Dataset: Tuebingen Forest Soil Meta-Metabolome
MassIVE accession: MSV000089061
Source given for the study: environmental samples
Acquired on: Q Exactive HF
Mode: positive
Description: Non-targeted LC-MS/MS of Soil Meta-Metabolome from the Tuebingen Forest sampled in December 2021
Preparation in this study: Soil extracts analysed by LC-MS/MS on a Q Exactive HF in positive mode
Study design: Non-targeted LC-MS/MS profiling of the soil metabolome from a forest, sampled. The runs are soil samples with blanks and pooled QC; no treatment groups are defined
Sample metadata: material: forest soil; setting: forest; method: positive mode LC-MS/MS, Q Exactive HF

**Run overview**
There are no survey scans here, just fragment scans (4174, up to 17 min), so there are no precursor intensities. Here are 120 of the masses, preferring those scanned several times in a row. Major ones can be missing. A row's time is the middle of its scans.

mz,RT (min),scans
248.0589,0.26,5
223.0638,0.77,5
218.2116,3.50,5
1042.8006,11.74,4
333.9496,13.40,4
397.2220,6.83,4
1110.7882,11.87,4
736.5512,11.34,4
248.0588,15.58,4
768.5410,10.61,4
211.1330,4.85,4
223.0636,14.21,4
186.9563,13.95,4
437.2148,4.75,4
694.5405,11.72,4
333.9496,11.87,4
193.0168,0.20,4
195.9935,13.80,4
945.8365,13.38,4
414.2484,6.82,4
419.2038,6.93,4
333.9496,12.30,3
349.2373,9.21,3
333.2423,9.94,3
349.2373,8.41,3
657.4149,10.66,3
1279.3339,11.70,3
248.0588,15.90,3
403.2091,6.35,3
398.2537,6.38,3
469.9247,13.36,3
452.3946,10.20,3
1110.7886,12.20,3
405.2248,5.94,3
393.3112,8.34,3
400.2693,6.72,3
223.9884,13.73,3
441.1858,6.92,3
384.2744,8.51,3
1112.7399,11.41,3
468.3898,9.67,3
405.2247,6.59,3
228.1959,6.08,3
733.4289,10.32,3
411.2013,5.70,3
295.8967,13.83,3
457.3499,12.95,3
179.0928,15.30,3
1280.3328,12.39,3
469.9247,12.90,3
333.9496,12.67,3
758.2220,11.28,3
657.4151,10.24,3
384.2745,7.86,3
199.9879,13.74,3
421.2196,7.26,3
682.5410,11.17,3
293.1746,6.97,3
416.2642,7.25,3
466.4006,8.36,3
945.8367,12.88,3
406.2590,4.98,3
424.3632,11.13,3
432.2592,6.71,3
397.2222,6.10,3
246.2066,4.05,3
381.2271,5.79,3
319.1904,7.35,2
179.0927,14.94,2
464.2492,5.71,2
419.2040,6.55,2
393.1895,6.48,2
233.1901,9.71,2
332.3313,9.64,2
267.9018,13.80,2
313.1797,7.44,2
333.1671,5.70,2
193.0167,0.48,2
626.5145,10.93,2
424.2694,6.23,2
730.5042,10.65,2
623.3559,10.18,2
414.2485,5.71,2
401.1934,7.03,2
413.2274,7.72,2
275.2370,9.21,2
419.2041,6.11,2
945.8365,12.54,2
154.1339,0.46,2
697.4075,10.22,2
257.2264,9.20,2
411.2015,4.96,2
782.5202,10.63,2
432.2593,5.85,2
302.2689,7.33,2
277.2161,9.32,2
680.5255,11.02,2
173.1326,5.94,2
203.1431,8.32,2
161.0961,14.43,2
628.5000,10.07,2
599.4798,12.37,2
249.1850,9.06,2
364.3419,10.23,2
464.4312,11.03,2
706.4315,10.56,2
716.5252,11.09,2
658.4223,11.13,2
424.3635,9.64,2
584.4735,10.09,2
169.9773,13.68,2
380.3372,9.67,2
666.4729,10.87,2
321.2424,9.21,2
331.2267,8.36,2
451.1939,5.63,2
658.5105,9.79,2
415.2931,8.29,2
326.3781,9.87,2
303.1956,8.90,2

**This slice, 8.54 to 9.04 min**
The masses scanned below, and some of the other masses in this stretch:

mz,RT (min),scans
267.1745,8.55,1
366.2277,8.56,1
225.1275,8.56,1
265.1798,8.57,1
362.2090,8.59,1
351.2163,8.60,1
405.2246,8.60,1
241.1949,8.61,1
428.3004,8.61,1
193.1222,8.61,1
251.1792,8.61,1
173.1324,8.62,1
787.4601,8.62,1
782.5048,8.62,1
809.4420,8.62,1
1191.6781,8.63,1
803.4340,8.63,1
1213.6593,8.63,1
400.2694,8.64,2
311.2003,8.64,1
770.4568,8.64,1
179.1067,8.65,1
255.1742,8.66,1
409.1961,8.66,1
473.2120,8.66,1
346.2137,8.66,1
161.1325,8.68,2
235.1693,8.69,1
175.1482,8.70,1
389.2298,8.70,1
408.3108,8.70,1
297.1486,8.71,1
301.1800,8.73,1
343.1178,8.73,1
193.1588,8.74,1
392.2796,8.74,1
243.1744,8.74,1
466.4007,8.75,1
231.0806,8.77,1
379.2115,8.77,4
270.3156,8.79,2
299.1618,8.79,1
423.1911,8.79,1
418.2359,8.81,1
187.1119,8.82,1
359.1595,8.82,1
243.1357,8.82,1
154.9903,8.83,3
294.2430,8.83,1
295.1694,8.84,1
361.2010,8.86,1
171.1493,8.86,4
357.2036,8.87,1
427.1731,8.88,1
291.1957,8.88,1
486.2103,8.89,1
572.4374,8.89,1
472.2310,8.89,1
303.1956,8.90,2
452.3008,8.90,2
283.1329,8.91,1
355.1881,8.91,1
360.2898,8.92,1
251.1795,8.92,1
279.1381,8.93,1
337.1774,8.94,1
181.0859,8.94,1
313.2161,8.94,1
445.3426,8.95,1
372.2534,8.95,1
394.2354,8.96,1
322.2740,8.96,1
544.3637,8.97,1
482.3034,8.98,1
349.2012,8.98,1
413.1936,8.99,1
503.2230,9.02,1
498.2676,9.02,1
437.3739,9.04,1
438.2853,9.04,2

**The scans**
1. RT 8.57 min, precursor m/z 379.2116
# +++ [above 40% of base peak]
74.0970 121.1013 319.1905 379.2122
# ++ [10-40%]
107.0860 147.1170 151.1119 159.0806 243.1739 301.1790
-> Ion C21H31O6+, likely [M+H]+ of C21H30O6; structure open. Confidence 0.84.
Peak assignments: 379.2122: C21H31O6+ precursor | 319.1905: C19H27O4+ | 243.1739: C17H23O+ | 159.0806: C11H11O+ | 151.1119: C10H15O+ | 147.1170: C11H15+ | 107.0860: C8H11+
Structure candidates for C21H30O6 [M+H]+, most likely first: COC(=O)C1(C)CCCC2(C)C1CC1OC13C(O)C1(C(C)C)OC1C1OC123 (17%) | methylmitrekaurenate, C=C1CC2(C(=O)O)CC1CCC2C1(C)CCCC(C)(C(=O)OC)C1C(=O)O (14%) | not listed (69%)

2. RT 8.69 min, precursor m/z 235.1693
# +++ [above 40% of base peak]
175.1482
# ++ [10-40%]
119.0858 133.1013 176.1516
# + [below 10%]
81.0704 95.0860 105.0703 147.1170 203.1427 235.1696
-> Ion C15H23O2+, likely [M+H]+ of C15H22O2; structure open. Confidence 0.84.
Peak assignments: 235.1696: C15H23O2+ precursor | 203.1427: C14H19O+ | 175.1482: C13H19+ | 147.1170: C11H15+ | 119.0858: C9H11+ | 105.0703: C8H9+ | 95.0860: C7H11+ | 81.0704: C6H9+
Structure candidates, most likely first: COC(=O)C1CCC=C2C1CC1CC2C1(C)C as [M+H]+ (5%) | C=C1C(O)CCC2C1(C)CCCC2(C)C(=O)OC as [M+H-H2O]+ (5%) | C=CC1=CCCC2C1CCCC2(C)C(=O)OC as [M+H]+ (4%) | COC(=O)C1C(C)C(C)=CC2CC(C)=CCC21 as [M+H]+ (4%) | COC(=O)C1C2CCC=C2C2CC(C)(C)CC21 as [M+H]+ (3%) | not listed (79%)

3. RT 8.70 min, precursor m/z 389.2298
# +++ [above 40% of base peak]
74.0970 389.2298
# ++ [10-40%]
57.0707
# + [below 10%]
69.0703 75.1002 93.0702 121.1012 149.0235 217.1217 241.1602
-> Composition C21H34NaO5+; not identified further. This ion alone may not settle the call.

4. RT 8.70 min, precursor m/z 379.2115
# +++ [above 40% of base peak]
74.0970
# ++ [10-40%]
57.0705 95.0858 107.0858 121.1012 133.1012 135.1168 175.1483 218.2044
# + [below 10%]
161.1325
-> Tentative composition C21H31O6+. Some main peaks are unassigned, so the spectrum may be mixed.

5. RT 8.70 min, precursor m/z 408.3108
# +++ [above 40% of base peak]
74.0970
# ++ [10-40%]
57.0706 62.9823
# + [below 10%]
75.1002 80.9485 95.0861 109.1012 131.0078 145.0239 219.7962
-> Composition C24H42NO4+; not identified further. Confidence 0.95.
Peak assignments: 109.1012: C8H13+ | 74.0970: C4H12N+ | 57.0706: C4H9+

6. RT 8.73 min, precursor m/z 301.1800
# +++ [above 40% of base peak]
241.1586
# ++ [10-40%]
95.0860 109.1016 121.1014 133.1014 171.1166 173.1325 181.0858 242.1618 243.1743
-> Composition C19H25O3+; not identified further. Confidence 0.95.
Peak assignments: 243.1743: C17H23O+ | 241.1586: C17H21O+ | 181.0858: C10H13O3+ | 173.1325: C13H17+ | 171.1166: C13H15+ | 109.1016: C8H13+ | 95.0860: C7H11+

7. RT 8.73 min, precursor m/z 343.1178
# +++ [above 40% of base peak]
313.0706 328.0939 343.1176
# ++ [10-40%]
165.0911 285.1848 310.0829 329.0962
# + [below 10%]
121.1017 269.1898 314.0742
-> Ion C19H19O6+, likely [M+H]+ of C19H18O6; structure open. Confidence 0.97.
Peak assignments: 343.1176: C19H19O6+ precursor | 328.0939: C18H16O6+• | 313.0706: C17H13O6+ | 165.0911: C10H13O2+

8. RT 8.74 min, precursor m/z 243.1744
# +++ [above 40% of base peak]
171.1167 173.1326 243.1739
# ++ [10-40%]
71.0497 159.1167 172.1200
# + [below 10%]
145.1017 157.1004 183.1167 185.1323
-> Composition C17H23O+; not identified further. Confidence 0.99.
Peak assignments: 243.1739: C17H23O+ precursor | 185.1323: C14H17+ | 183.1167: C14H15+ | 173.1326: C13H17+ | 171.1167: C13H15+ | 159.1167: C12H15+ | 145.1017: C11H13+ | 71.0497: C4H7O+

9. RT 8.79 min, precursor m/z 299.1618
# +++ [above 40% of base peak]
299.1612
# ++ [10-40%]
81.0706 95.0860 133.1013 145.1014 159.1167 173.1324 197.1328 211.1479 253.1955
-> Low-mass fragments fit 173.1324 C13H17+, 145.1014 C11H13+, 95.0860 C7H11+. No confident formula. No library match.

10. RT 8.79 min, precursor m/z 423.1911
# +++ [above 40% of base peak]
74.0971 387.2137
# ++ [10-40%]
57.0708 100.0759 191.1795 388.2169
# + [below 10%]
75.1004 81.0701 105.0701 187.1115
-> Low-mass fragments fit 105.0701 C8H9+, 100.0759 C5H10NO+, 81.0701 C6H9+, 74.0971 C4H12N+. No confident formula. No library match.

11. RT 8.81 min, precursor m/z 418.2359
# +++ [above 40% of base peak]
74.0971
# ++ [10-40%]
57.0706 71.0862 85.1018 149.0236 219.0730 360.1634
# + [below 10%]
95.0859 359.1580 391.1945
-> Tentative composition C22H37KNO4+. This ion alone may not settle the call. Confidence 0.57.
Peak assignments: 149.0236: C8H5O3+ | 95.0859: C7H11+ | 85.1018: C6H13+ | 74.0971: C4H12N+ | 71.0862: C5H11+ | 57.0706: C4H9+

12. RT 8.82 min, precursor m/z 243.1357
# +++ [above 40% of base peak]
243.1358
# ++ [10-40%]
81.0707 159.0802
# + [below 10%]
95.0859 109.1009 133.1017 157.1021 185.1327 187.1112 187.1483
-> Tentatively 2,6-Di-tert-butyl-1,4-benzoquinone, CC(C)(C)C1=CC(=O)C=C(C(C)(C)C)C1=O (C14H20O2, [M+Na]+). This ion alone may not settle the call. Confidence 0.56.
Peak assignments: 243.1358: C14H20NaO2+ precursor | 187.1112: C13H15O+ | 185.1327: C14H17+ | 159.0802: C11H11O+ | 157.1021: C12H13+ | 109.1009: C8H13+ | 95.0859: C7H11+ | 81.0707: C6H9+

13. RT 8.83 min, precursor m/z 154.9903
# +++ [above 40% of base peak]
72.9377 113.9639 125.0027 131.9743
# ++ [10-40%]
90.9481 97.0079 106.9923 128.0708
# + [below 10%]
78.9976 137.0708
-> Probably not a sample metabolite as such: iron adduct ion, FeC4H7N2O+. Confidence 0.90.

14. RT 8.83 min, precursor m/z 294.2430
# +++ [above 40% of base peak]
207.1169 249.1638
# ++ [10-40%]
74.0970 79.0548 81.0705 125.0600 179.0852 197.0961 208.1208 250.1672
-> Composition C18H32NO2+; not identified further. A better scan would help confirm this. Some main peaks are unassigned, so the spectrum may be mixed.

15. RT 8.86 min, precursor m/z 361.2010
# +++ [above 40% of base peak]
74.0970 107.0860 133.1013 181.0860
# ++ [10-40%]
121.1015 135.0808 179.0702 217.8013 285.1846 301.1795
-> Ion C21H29O5+, likely [M+H]+ of C21H28O5; structure open. Confidence 0.81.
Peak assignments: 301.1795: C19H25O3+ | 285.1846: C19H25O2+ | 181.0860: C10H13O3+ | 179.0702: C10H11O3+ | 135.0808: C9H11O+ | 107.0860: C8H11+

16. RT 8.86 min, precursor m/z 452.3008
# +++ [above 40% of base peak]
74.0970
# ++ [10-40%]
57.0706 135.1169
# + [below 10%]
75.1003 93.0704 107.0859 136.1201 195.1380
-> Tentative composition C25H42NO6+. Confidence 0.88.
Peak assignments: 195.1380: C12H19O2+ | 135.1169: C10H15+ | 107.0859: C8H11+ | 57.0706: C4H9+

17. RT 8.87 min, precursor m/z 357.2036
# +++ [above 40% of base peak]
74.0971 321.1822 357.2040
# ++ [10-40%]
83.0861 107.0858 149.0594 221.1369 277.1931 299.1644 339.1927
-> Tentative composition C20H30NaO4+. Confidence 0.69.
Peak assignments: 357.2040: C20H30NaO4+ precursor | 149.0594: C9H9O2+ | 107.0858: C8H11+ | 83.0861: C6H11+

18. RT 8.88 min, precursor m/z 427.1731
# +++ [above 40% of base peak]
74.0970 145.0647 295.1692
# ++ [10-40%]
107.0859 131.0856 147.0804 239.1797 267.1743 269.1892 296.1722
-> Low-mass fragments fit 147.0804 C10H11O+, 145.0647 C10H9O+, 131.0856 C10H11+, 107.0859 C8H11+, 74.0970 C4H12N+. No confident formula. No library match.

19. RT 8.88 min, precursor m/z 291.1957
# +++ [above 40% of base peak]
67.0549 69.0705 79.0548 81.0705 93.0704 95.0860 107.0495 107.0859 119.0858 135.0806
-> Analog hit: FA 18:3;O2 | [M+H-H2O]+ | delta -2.0157 | -H2. (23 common, 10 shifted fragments) That gives C18H27O3+. The link is tentative.
Peak assignments: 135.0806: C9H11O+ | 119.0858: C9H11+ | 107.0859: C8H11+ | 107.0495: C7H7O+ | 95.0860: C7H11+ | 93.0704: C7H9+ | 81.0705: C6H9+ | 79.0548: C6H7+ | 69.0705: C5H9+ | 67.0549: C5H7+

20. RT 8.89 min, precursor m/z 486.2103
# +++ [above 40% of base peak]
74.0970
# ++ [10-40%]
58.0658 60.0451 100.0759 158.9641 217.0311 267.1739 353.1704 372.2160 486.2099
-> Low-mass fragments fit 100.0759 C5H10NO+, 74.0970 C4H12N+. No confident formula. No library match.

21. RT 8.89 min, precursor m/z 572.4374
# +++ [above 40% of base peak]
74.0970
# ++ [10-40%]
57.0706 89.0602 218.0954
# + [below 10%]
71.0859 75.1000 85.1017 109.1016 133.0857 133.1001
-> Composition C28H62NO10+; not identified further. Confidence 1.00. Class: Organooxygen compounds.
Peak assignments: 89.0602: C4H9O2+ | 85.1017: C6H13+ | 71.0859: C5H11+ | 57.0706: C4H9+

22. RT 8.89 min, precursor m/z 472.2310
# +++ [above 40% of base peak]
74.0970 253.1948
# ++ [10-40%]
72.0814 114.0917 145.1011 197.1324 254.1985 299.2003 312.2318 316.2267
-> Low-mass fragments fit 145.1011 C11H13+, 114.0917 C6H12NO+, 74.0970 C4H12N+, 72.0814 C4H10N+. No confident formula. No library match.

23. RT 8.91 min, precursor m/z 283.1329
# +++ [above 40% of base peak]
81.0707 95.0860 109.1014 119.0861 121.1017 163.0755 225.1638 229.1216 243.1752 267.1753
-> Tentative composition C18H19O3+. Confidence 0.83.
Peak assignments: 163.0755: C10H11O2+ | 119.0861: C9H11+ | 109.1014: C8H13+ | 95.0860: C7H11+ | 81.0707: C6H9+

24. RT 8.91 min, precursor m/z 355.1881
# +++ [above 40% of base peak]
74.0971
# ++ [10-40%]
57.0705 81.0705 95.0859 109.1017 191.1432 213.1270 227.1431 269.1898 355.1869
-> Tentative composition C20H28NaO4+. Confidence 0.58.
Peak assignments: 355.1869: C20H28NaO4+ precursor | 269.1898: C19H25O+ | 227.1431: C16H19O+ | 213.1270: C15H17O+ | 191.1432: C13H19O+ | 109.1017: C8H13+ | 95.0859: C7H11+ | 81.0705: C6H9+ | 57.0705: C4H9+
Structure candidates for C20H28O4 [M+Na]+, most likely first: Horminone, CC(C)C1=C(O)C2=C(C(=O)C1=O)C1(C)CCCC(C)(C)C1CC2O (13%) | not listed (87%)

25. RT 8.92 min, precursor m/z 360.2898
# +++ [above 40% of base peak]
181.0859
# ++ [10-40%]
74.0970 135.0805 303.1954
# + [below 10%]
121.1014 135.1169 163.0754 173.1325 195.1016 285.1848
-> Tentative composition C23H38NO2+. A better scan would help confirm this. Some main peaks are unassigned, so the spectrum may be mixed.

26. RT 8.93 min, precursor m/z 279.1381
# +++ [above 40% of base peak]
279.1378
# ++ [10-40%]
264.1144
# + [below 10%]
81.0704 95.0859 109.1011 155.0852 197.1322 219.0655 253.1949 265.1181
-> Composition C19H19O2+; not identified further. Confidence 0.99.
Peak assignments: 279.1378: C19H19O2+ precursor | 264.1144: C18H16O2+• | 197.1322: C15H17+ | 155.0852: C12H11+ | 109.1011: C8H13+ | 95.0859: C7H11+ | 81.0704: C6H9+

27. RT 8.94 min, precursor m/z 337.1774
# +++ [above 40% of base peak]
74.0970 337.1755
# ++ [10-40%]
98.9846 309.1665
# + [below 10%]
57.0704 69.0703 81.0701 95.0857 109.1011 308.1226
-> Low-mass fragments fit 109.1011 C8H13+, 95.0857 C7H11+, 81.0701 C6H9+, 74.0970 C4H12N+, 69.0703 C5H9+, 57.0704 C4H9+. No confident formula. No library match.

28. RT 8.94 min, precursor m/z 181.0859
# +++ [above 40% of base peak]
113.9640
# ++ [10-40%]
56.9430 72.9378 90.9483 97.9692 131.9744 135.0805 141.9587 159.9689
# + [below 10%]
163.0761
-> Tentative composition C10H13O3+. Some main peaks are unassigned, so the spectrum may be mixed.

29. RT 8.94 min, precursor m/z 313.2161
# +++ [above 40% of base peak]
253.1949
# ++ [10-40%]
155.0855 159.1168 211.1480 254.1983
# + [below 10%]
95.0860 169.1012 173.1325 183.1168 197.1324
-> Tentatively COC(=O)C1(C)CCCC2(C)c3ccc(C(C)C)cc3C(O)CC12 or a related isomer (C21H30O3, [M+H-H2O]+). Confidence 0.51.
Peak assignments: 253.1949: C19H25+ | 211.1480: C16H19+ | 197.1324: C15H17+ | 183.1168: C14H15+ | 173.1325: C13H17+ | 169.1012: C13H13+ | 159.1168: C12H15+ | 155.0855: C12H11+ | 95.0860: C7H11+
Structure candidates for C21H30O3 [M+H-H2O]+, most likely first: COC(=O)C1(C)CCCC2(C)c3ccc(C(C)C)cc3C(O)CC12 (47%) | not listed (53%)

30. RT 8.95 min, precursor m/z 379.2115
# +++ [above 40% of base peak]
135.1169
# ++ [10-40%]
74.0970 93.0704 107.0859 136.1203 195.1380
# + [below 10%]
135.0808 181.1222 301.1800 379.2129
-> Ion C21H31O6+, likely [M+H]+ of C21H30O6; structure open. Confidence 0.85.
Peak assignments: 379.2129: C21H31O6+ precursor | 301.1800: C19H25O3+ | 195.1380: C12H19O2+ | 181.1222: C11H17O2+ | 135.1169: C10H15+ | 135.0808: C9H11O+ | 107.0859: C8H11+ | 93.0704: C7H9+

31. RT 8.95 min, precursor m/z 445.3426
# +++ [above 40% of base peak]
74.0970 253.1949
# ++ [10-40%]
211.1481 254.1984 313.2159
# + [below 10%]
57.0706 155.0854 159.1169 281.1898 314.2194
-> Low-mass fragments fit 159.1169 C12H15+, 74.0970 C4H12N+. No confident formula. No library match.

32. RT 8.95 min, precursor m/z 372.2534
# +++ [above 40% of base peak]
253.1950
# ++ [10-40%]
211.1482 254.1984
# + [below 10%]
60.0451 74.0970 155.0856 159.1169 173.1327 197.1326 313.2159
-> Composition C23H34NO3+; not identified further. Confidence 0.93.
Peak assignments: 253.1950: C19H25+ | 211.1482: C16H19+ | 197.1326: C15H17+ | 173.1327: C13H17+ | 159.1169: C12H15+ | 155.0856: C12H11+ | 74.0970: C4H12N+ | 60.0451: C2H6NO+

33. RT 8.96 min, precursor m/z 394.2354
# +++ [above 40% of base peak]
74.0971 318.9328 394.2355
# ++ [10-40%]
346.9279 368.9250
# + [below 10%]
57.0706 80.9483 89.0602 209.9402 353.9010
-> Tentative composition C23H33NNaO3+. This ion alone may not settle the call.

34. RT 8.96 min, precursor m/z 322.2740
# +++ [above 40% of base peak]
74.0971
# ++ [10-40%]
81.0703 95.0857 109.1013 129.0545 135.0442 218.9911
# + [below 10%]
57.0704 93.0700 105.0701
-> Composition C20H36NO2+; not identified further. Confidence 1.00.
Peak assignments: 135.0442: C8H7O2+ | 109.1013: C8H13+ | 105.0701: C8H9+ | 95.0857: C7H11+ | 93.0700: C7H9+ | 81.0703: C6H9+ | 57.0704: C4H9+

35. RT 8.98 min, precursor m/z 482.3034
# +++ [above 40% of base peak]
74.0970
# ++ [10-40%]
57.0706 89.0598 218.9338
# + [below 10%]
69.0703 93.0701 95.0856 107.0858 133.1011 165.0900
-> Low-mass fragments fit 107.0858 C8H11+, 95.0856 C7H11+, 93.0701 C7H9+, 89.0598 C4H9O2+, 74.0970 C4H12N+, 69.0703 C5H9+. No confident formula. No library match.

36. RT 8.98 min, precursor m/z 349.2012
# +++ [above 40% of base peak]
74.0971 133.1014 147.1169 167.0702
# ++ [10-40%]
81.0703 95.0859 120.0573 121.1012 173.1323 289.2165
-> Ion C20H29O5+, likely [M+H]+ of C20H28O5; structure open. Confidence 0.79.
Peak assignments: 173.1323: C13H17+ | 167.0702: C9H11O3+ | 147.1169: C11H15+ | 120.0573: C8H8O+• | 95.0859: C7H11+ | 81.0703: C6H9+

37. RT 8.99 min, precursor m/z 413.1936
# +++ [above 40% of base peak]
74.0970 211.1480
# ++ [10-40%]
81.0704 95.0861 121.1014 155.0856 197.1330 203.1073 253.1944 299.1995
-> Ion C22H30NaO6+, likely [M+Na]+ of C22H30O6; structure open. A better scan would help confirm this. Confidence 0.77.
Peak assignments: 299.1995: C18H28NaO2+ | 211.1480: C16H19+ | 203.1073: C13H15O2+ | 197.1330: C15H17+ | 155.0856: C12H11+ | 95.0861: C7H11+ | 81.0704: C6H9+

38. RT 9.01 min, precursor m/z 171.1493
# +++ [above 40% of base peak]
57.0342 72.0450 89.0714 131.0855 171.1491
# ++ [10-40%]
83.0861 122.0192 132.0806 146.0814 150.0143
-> Ion C9H19N2O+, likely [M+H]+ of C9H18N2O; structure open. Confidence 0.72.
Peak assignments: 171.1491: C9H19N2O+ precursor | 89.0714: C3H9N2O+ | 83.0861: C6H11+ | 72.0450: C3H6NO+ | 57.0342: C3H5O+

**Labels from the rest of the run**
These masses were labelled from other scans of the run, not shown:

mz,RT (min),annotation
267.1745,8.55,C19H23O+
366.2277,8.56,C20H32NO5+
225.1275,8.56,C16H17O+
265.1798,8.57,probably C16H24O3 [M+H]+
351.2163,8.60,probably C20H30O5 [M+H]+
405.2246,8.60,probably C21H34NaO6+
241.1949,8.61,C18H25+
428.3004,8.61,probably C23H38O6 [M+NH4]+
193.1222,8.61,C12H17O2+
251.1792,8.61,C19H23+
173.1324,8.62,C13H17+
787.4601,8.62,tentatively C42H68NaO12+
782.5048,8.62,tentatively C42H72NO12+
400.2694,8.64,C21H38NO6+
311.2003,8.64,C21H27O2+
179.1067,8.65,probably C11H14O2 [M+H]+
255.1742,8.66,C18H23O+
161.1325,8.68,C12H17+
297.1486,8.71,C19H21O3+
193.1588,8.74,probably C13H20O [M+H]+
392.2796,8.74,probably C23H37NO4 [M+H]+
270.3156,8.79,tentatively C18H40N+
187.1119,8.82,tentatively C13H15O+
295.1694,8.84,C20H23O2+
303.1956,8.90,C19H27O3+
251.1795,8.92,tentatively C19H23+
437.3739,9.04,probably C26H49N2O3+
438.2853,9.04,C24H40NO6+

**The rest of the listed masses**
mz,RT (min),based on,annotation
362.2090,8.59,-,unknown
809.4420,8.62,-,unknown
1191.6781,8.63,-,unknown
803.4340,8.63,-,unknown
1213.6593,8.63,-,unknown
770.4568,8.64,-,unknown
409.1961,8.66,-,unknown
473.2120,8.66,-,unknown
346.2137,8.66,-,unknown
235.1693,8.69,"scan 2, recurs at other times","probably C15H22O2 [M+H]+ (perhaps background, or a peak's tail)"
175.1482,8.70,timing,probably [M+H-H2O]+ of the molecule that gives 193.1588 (C13H20O)
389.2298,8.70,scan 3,probably C21H34NaO5+
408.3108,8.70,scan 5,C24H42NO4+
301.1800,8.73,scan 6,C19H25O3+
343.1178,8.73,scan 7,probably C19H18O6 [M+H]+
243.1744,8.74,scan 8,C17H23O+
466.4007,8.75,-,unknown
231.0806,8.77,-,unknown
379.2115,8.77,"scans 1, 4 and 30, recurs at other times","probably C21H30O6 [M+H]+ (perhaps background, or a peak's tail)"
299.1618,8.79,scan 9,unknown
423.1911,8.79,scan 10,unknown
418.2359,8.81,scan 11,tentatively C22H37KNO4+
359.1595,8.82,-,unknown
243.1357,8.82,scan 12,"tentatively 2,6-Di-tert-butyl-1,4-benzoquinone, C14H20O2 [M+Na]+, usually a lab contaminant"
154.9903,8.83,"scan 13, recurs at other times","probably an iron adduct ion (perhaps background, or a peak's tail)"
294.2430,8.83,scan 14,probably C18H32NO2+ (the spectrum may be mixed)
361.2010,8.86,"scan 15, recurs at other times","probably C21H28O5 [M+H]+ (perhaps background, or a peak's tail)"
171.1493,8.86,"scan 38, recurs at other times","probably C9H18N2O [M+H]+ (perhaps background, or a peak's tail)"
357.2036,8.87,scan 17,tentatively C20H30NaO4+
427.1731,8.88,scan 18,unknown
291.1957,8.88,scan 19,C18H27O3+
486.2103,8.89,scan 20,unknown
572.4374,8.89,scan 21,C28H62NO10+
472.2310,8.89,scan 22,unknown
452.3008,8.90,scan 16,tentatively C25H42NO6+
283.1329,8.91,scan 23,tentatively C18H19O3+
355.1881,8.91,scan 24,tentatively C20H28NaO4+
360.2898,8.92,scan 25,tentatively C23H38NO2+ (the spectrum may be mixed)
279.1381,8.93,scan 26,C19H19O2+
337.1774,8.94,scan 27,unknown
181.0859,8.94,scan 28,tentatively C10H13O3+ (the spectrum may be mixed)
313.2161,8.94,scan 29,"tentatively COC(=O)C1(C)CCCC2(C)c3ccc(C(C)C)cc3C(O)CC12 or an isomer, C21H30O3 [M+H-H2O]+"
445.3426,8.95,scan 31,unknown
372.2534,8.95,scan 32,C23H34NO3+
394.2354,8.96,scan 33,tentatively C23H33NNaO3+
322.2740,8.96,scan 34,C20H36NO2+
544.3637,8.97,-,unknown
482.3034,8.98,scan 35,unknown
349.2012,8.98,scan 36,probably C20H28O5 [M+H]+
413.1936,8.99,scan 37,probably C22H30O6 [M+Na]+
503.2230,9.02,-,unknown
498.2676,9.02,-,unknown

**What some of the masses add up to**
- At 8.74 min, 2 masses probably come from one molecule, C13H20O: 193.1588 [M+H]+ and 175.1482 [M+H-H2O]+.